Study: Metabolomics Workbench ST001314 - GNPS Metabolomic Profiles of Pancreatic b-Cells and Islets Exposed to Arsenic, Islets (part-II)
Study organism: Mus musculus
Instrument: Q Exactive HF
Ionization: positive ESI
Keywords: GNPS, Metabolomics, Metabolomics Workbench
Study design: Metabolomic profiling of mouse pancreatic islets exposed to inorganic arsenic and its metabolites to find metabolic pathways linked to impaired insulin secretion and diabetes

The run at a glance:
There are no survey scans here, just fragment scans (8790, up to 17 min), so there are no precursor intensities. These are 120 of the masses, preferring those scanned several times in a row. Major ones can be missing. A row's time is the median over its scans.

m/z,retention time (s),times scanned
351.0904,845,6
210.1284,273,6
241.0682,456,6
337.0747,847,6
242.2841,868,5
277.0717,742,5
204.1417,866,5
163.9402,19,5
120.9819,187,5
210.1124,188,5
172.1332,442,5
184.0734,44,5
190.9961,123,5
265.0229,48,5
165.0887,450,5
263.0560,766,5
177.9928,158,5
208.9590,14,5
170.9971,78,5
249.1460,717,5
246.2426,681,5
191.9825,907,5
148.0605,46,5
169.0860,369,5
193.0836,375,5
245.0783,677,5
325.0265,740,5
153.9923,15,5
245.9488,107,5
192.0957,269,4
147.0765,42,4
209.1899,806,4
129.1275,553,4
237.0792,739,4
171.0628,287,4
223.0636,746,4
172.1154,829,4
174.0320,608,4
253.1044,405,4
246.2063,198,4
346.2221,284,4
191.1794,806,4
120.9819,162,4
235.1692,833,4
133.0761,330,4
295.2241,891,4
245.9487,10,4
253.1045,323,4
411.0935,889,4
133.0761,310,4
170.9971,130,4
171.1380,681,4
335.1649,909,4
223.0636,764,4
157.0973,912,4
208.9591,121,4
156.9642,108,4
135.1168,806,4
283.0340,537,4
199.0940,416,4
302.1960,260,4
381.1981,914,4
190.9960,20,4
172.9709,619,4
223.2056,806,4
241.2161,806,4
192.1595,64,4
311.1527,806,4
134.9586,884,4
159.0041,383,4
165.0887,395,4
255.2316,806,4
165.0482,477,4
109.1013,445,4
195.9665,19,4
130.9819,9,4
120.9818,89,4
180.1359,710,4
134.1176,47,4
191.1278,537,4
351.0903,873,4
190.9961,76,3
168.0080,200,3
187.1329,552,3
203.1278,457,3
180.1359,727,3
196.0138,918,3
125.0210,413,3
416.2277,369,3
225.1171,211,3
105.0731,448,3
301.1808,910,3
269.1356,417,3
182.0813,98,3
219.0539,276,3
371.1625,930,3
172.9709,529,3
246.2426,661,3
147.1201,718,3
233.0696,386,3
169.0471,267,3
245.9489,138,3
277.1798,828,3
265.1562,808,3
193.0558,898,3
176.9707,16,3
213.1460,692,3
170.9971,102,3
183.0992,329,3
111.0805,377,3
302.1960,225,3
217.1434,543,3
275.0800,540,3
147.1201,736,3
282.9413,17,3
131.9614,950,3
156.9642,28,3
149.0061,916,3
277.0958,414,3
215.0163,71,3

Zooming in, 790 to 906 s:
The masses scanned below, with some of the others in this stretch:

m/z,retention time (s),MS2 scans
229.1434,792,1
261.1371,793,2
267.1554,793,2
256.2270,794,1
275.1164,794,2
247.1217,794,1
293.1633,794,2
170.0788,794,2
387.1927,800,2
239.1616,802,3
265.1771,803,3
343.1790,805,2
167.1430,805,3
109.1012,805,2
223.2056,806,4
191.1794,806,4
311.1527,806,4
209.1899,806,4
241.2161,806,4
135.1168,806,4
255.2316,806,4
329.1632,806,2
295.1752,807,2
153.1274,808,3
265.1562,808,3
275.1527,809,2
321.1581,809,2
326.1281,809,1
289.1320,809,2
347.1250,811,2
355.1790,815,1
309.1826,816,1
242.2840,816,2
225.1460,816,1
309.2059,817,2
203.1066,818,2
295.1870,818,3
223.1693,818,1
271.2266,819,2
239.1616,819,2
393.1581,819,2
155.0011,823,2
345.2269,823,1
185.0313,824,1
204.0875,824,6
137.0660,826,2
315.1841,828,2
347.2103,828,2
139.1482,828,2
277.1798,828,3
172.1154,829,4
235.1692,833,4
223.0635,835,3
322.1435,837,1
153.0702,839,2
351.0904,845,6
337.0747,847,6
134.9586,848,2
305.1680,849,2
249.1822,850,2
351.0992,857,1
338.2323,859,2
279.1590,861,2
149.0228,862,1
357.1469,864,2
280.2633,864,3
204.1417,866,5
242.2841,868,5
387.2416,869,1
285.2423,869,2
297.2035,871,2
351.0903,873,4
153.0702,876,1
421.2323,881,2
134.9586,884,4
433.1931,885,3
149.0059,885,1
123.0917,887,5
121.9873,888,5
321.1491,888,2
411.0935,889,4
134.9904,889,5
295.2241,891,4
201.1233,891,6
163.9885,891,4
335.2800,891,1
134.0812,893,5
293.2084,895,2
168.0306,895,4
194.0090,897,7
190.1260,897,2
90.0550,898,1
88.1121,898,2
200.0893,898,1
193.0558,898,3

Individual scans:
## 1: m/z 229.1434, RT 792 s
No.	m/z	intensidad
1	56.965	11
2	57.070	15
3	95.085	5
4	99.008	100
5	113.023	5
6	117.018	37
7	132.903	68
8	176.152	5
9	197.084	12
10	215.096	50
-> Likely formula C12H20O4 ([M+H]+, ion C12H21O4+). Class: Fatty Acyls.
Annotated peaks: 57.070 C4H9+ (loss of C8H12O4); 95.085 C7H11+ (loss of C5H10O4); 99.008 C4H3O3+ (loss of C8H18O); 113.023 C5H5O3+ (loss of C7H16O); 117.018 C4H5O4+ (loss of C8H16)
Structure candidates for C12H20O4 [M+H]+, most likely first: Dibutyl maleate, CCCCOC(=O)C=CC(=O)OCCCC: 0.26; bis(2-methylpropyl) (E)-but-2-enedioate, CC(C)COC(=O)C=CC(=O)OCC(C)C: 0.16; bis(2-methylpropyl) 2-methylidenepropanedioate, C=C(C(=O)OCC(C)C)C(=O)OCC(C)C: 0.06; not listed: 0.52

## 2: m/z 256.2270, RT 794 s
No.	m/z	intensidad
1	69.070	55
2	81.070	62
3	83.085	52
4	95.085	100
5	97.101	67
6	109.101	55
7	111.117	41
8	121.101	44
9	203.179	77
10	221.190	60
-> Ion formula C15H30NO2+; adduct and structure open.
Annotated peaks: 69.070 C5H9+ (loss of C10H21NO2); 81.070 C6H9+ (loss of C9H21NO2); 83.085 C6H11+ (loss of C9H19NO2); 95.085 C7H11+ (loss of C8H19NO2); 97.101 C7H13+ (loss of C8H17NO2); 109.101 C8H13+ (loss of C7H17NO2); 111.117 C8H15+ (loss of C7H15NO2); 121.101 C9H13+; 203.179 C15H23+ (loss of 2 H2O + NH3); 221.190 C15H25O+ (loss of H2O + NH3)

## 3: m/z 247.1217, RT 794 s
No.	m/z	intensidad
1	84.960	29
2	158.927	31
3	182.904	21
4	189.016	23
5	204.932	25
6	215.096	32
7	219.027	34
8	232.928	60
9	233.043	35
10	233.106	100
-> Precursor loses CH4O to 215.096. No confident formula. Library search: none.

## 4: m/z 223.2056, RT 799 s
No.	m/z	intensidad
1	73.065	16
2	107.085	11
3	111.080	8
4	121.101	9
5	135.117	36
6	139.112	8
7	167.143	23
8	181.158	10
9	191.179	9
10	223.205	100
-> Ion formula C15H27O+; adduct and structure open.
Annotated peaks: 73.065 C4H9O+ (loss of C11H18); 107.085 C8H11+ (loss of C7H16O); 111.080 C7H11O+ (loss of C8H16); 121.101 C9H13+ (loss of C6H14O); 135.117 C10H15+ (loss of C5H12O); 139.112 C9H15O+ (loss of C6H12); 167.143 C11H19O+ (loss of C4H8); 181.158 C12H21O+ (loss of C3H6); 191.179 C14H23+ (loss of CH4O); 223.205 C15H27O+ (precursor)

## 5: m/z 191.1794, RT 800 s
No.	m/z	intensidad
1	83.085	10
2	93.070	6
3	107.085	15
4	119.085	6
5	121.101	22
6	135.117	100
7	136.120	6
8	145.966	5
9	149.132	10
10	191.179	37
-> Ion formula C14H23+; adduct and structure open.
Annotated peaks: 83.085 C6H11+ (loss of C8H12); 93.070 C7H9+ (loss of C7H14); 107.085 C8H11+ (loss of C6H12); 119.085 C9H11+ (loss of C5H12); 121.101 C9H13+ (loss of C5H10); 135.117 C10H15+ (loss of C4H8); 149.132 C11H17+ (loss of C3H6); 191.179 C14H23+ (precursor)
Structure candidates for C14H24O [M+H-H2O]+, most likely first: CC(C)=CC1(O)C2(C)CCC(C2)C1(C)C: 0.04; 2-methyl-4-(2,6,6-trimethylcyclohexen-1-yl)but-3-en-2-ol, CC1=C(C=CC(C)(C)O)C(C)(C)CCC1: 0.04; 1,2,3,3,5,6-hexamethylbicyclo[2.2.2]oct-5-en-2-ol, CC1=C(C)C2(C)CCC1C(C)(C)C2(C)O: 0.03; not listed: 0.89

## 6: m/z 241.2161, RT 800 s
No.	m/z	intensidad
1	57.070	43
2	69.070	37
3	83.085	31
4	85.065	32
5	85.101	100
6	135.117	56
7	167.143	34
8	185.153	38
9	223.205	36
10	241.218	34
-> Likely formula C15H28O2 ([M+H]+, ion C15H29O2+).
Annotated peaks: 57.070 C4H9+ (loss of C11H20O2); 69.070 C5H9+ (loss of C10H20O2); 83.085 C6H11+ (loss of C9H18O2); 85.065 C5H9O+ (loss of C10H20O); 85.101 C6H13+ (loss of C9H16O2); 167.143 C11H19O+ (loss of C4H10O); 185.153 C11H21O2+ (loss of C4H8); 223.205 C15H27O+ (loss of H2O); 241.218 C15H29O2+ (precursor)

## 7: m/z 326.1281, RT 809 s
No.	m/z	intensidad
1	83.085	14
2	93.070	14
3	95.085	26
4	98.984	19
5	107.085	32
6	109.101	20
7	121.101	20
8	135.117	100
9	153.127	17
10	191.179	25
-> No confident formula. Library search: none.

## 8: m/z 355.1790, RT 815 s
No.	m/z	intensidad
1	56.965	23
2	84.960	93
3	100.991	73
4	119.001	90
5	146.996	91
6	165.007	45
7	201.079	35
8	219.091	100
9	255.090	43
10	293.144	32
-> Probably not a sample metabolite as such: calcium adduct ion, CaC17H31O5+.

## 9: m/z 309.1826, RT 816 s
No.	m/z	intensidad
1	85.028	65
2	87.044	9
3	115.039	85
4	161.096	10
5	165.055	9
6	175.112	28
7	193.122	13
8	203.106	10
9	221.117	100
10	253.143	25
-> Ion formula probably C16H30KO3+. This ion alone may not settle the call.

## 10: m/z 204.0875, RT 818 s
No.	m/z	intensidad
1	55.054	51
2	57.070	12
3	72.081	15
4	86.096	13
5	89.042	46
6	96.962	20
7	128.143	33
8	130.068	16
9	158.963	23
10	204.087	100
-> Ion formula C9H18NS2+; adduct and structure open. A better scan would help confirm this.
Annotated peaks: 55.054 C4H7+ (loss of C5H11NS2); 57.070 C4H9+ (loss of C5H9NS2); 72.081 C4H10N+ (loss of C5H8S2); 86.096 C5H12N+ (loss of C4H6S2); 89.042 C4H9S+ (loss of C5H9NS); 128.143 C8H18N+ (loss of CS2); 130.068 C6H12NS+ (loss of C3H6S); 204.087 C9H18NS2+ (precursor)

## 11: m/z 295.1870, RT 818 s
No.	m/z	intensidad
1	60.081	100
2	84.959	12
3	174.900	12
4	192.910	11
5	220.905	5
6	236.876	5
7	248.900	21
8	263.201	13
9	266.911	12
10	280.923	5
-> Ion formula probably C12H27N2O6+. The call may need more than this one scan.
Annotated peaks: 60.081 C3H10N+
Structure candidates for C12H23NO6 [M+NH4]+, most likely first: CCC(C)OC1OC(CO)C(O)C(O)C1NC(C)=O: 0.06; CCCCOC1OC(CO)C(O)C(O)C1NC(C)=O: 0.06; tert-Butyl 2-acetamido-2-deoxy-b-glucopyranoside, CC(=O)NC1C(OC(C)(C)C)OC(CO)C(O)C1O: 0.05; not listed: 0.83

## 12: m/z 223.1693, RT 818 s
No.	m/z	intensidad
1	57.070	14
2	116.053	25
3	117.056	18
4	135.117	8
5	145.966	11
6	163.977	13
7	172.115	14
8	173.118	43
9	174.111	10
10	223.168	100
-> Ion formula probably C14H23O2+. The call may need more than this one scan.

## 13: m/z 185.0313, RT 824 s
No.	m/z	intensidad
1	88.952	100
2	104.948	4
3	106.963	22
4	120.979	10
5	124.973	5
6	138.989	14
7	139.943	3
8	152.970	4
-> Likely inorganic or metal-containing ion.

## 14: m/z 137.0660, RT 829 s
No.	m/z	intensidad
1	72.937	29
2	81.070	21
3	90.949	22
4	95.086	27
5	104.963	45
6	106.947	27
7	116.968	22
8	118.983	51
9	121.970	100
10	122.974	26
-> Likely inorganic or metal-containing ion.

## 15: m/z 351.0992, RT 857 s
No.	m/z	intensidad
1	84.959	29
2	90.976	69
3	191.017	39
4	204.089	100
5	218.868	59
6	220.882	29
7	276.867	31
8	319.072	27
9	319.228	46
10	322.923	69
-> Precursor loses CH4O to 319.072. No confident formula. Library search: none.

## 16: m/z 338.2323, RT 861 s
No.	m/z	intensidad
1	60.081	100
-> Ion formula C19H32NO4+; adduct and structure open.
Annotated peaks: 60.081 C3H10N+

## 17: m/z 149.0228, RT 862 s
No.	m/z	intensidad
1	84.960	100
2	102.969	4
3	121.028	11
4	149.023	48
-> Ion formula C8H5O3+; adduct and structure open. May be an in-source fragment. Much of the strong signal is not assigned to this ion.

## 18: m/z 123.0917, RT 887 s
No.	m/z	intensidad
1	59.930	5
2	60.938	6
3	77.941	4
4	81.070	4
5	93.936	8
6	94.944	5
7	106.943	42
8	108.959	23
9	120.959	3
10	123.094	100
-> No confident formula. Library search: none.

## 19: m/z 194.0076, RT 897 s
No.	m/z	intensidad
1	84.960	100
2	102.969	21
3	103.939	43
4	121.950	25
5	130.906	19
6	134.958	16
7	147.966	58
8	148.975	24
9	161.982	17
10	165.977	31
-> Likely inorganic or metal-containing ion.

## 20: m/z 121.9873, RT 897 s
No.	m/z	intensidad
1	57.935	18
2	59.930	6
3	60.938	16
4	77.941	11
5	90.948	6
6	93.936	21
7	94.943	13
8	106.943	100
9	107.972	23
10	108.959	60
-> Likely inorganic or metal-containing ion.

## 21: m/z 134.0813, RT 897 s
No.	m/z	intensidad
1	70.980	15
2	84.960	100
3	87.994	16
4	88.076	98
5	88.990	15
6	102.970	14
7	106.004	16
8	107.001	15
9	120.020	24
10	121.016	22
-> Likely formula C5H11NO3 ([M+H]+, ion C5H12NO3+). Much of the strong signal is not assigned to this ion.

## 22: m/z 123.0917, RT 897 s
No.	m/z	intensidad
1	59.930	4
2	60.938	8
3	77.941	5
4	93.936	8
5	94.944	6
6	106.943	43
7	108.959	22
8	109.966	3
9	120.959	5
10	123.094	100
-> No confident formula. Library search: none.

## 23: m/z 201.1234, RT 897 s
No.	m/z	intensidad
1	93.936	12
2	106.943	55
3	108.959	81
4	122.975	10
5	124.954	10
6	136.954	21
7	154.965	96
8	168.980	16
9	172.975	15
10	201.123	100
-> Likely inorganic or metal-containing ion.

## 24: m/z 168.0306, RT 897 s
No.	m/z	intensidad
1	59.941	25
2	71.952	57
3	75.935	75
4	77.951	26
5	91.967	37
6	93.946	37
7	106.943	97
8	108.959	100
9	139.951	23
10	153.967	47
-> Likely inorganic or metal-containing ion.

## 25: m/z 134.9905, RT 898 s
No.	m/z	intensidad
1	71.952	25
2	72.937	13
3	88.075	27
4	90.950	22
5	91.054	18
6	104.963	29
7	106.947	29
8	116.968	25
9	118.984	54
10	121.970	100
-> Likely inorganic or metal-containing ion.

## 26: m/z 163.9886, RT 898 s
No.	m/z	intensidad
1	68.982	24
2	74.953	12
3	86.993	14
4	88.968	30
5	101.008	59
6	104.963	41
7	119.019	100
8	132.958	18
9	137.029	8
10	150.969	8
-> Likely inorganic or metal-containing ion.

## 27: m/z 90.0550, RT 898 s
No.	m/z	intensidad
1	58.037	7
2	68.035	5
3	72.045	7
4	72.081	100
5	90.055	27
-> Ion formula probably C3H8NO2+. Much of the strong signal is not assigned to this ion.

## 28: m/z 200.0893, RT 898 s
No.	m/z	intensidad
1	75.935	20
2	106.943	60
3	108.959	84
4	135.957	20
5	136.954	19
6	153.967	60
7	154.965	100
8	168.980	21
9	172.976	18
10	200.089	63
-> Likely inorganic or metal-containing ion.

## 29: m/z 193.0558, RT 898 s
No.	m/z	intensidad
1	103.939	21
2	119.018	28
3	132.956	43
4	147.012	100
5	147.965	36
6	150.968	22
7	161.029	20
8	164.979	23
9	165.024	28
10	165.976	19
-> Precursor loses C2H4 to 165.024, CH4O to 161.029. No confident formula. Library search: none.

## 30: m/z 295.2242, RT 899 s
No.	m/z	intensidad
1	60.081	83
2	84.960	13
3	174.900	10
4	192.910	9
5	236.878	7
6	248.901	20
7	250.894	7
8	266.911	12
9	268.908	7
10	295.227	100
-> No confident formula. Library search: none.

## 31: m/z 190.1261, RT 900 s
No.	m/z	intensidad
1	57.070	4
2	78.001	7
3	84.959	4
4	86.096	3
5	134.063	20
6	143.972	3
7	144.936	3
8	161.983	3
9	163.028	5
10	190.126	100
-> Ion formula probably C9H20NOS+.
Annotated peaks: 57.070 C4H9+ (loss of C5H11NOS); 78.001 CH4NOS+ (loss of C8H16); 86.096 C5H12N+ (loss of C4H8OS); 134.063 C5H12NOS+ (loss of C4H8); 190.126 C9H20NOS+ (precursor)

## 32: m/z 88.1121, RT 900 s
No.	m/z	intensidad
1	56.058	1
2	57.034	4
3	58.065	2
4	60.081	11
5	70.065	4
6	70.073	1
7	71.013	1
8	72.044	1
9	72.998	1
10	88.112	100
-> Likely formula C5H13N ([M+H]+, ion C5H14N+).
Annotated peaks: 58.065 C3H8N+ (loss of C2H6); 60.081 C3H10N+ (loss of C2H4); 88.112 C5H14N+ (precursor)
Structure candidates for C5H13N [M+H]+, most likely first: N-ethylpropan-1-amine, CCCNCC: 0.19; N,N-Diethylmethylamine, CCN(C)CC: 0.10; N-ethylpropan-2-amine, CCNC(C)C: 0.04; Isoamylamine, CC(C)CCN: 0.04; Pentylamine, CCCCCN: 0.04; not listed: 0.59

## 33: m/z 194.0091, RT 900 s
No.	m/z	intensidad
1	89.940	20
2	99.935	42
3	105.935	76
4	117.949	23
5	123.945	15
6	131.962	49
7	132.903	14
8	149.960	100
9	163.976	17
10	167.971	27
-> Likely inorganic or metal-containing ion.

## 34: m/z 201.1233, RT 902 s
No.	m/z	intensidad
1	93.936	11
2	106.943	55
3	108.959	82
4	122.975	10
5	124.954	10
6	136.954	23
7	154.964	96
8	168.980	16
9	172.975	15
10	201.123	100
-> Likely inorganic or metal-containing ion.

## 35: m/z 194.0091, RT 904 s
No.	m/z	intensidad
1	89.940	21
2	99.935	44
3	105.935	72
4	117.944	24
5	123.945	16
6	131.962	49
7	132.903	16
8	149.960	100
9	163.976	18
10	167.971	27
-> Likely inorganic or metal-containing ion.

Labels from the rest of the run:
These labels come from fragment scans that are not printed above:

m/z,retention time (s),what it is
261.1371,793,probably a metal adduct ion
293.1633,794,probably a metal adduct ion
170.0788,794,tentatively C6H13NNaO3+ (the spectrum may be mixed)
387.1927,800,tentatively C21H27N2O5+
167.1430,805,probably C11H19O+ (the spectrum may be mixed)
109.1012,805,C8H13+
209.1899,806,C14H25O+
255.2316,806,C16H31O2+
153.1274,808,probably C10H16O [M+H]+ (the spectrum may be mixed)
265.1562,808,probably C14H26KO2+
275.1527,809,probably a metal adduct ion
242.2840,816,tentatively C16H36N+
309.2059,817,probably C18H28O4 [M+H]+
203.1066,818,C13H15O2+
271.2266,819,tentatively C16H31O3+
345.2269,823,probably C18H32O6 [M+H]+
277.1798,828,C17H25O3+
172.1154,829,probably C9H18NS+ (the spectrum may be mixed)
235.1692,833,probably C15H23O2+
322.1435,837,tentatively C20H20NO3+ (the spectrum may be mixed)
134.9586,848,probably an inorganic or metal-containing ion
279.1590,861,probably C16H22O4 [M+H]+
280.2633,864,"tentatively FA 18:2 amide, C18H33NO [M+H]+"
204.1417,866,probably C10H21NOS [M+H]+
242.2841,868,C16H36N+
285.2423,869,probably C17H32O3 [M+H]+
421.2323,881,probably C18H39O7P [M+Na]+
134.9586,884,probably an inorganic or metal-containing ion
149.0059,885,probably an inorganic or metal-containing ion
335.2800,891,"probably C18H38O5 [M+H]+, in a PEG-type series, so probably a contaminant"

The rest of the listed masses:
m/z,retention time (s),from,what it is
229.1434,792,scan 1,probably C12H20O4 [M+H]+
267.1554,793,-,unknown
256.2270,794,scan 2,C15H30NO2+
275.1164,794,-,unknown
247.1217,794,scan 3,unknown
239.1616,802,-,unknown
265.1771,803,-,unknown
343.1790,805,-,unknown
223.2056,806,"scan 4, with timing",probably [M+H-H2O]+ of the molecule that gives 241.2161 (C15H28O2)
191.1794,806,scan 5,C14H23+
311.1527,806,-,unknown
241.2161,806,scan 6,probably C15H28O2 [M+H]+
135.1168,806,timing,probably [M+H-H2O]+ of the molecule that gives 153.1274 (C10H16O)
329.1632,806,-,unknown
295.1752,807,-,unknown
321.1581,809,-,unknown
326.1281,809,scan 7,unknown
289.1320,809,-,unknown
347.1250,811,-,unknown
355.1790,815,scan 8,probably a calcium adduct ion
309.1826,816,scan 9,tentatively C16H30KO3+
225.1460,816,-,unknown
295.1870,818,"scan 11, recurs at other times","tentatively C12H27N2O6+ (perhaps background, or a peak's tail)"
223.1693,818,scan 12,tentatively C14H23O2+
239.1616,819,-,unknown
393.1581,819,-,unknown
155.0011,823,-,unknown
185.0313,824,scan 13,probably an inorganic or metal-containing ion
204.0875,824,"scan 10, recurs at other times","probably C9H18NS2+ (perhaps background, or a peak's tail)"
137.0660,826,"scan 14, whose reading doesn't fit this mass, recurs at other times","unknown (perhaps background, or a peak's tail)"
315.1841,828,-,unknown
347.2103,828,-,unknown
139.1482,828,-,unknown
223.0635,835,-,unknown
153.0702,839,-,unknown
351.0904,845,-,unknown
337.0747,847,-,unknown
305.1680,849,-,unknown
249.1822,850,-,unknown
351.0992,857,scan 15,unknown
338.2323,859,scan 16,C19H32NO4+
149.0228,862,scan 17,probably C8H5O3+ (the spectrum may be mixed)
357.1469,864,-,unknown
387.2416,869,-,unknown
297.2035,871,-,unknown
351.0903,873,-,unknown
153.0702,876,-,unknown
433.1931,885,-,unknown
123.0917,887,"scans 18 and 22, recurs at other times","unknown (perhaps background, or a peak's tail)"
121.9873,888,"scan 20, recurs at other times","probably an inorganic or metal-containing ion (perhaps background, or a peak's tail)"
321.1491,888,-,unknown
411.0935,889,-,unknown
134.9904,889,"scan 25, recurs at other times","probably an inorganic or metal-containing ion (perhaps background, or a peak's tail)"
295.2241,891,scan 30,unknown
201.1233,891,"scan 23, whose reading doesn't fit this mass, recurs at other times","unknown (perhaps background, or a peak's tail)"
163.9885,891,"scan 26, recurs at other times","probably an inorganic or metal-containing ion (perhaps background, or a peak's tail)"
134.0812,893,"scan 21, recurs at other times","probably C5H11NO3 [M+H]+ (the spectrum may be mixed) (perhaps background, or a peak's tail)"
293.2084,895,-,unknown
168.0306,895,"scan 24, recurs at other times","probably an inorganic or metal-containing ion (perhaps background, or a peak's tail)"
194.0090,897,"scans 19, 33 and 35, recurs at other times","probably an inorganic or metal-containing ion (perhaps background, or a peak's tail)"
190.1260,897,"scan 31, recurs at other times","tentatively C9H20NOS+ (perhaps background, or a peak's tail)"
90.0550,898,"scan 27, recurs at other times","tentatively C3H8NO2+ (the spectrum may be mixed) (perhaps background, or a peak's tail)"
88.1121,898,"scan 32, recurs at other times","probably C5H13N [M+H]+ (perhaps background, or a peak's tail)"
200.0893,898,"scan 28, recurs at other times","probably an inorganic or metal-containing ion (perhaps background, or a peak's tail)"
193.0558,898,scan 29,unknown

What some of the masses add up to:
- At 806 s, 2 masses probably come from one molecule, C15H28O2: 241.2161 [M+H]+ and 223.2056 [M+H-H2O]+.
- At 808 s, 2 masses probably come from one molecule, C10H16O: 153.1274 [M+H]+ and 135.1168 [M+H-H2O]+.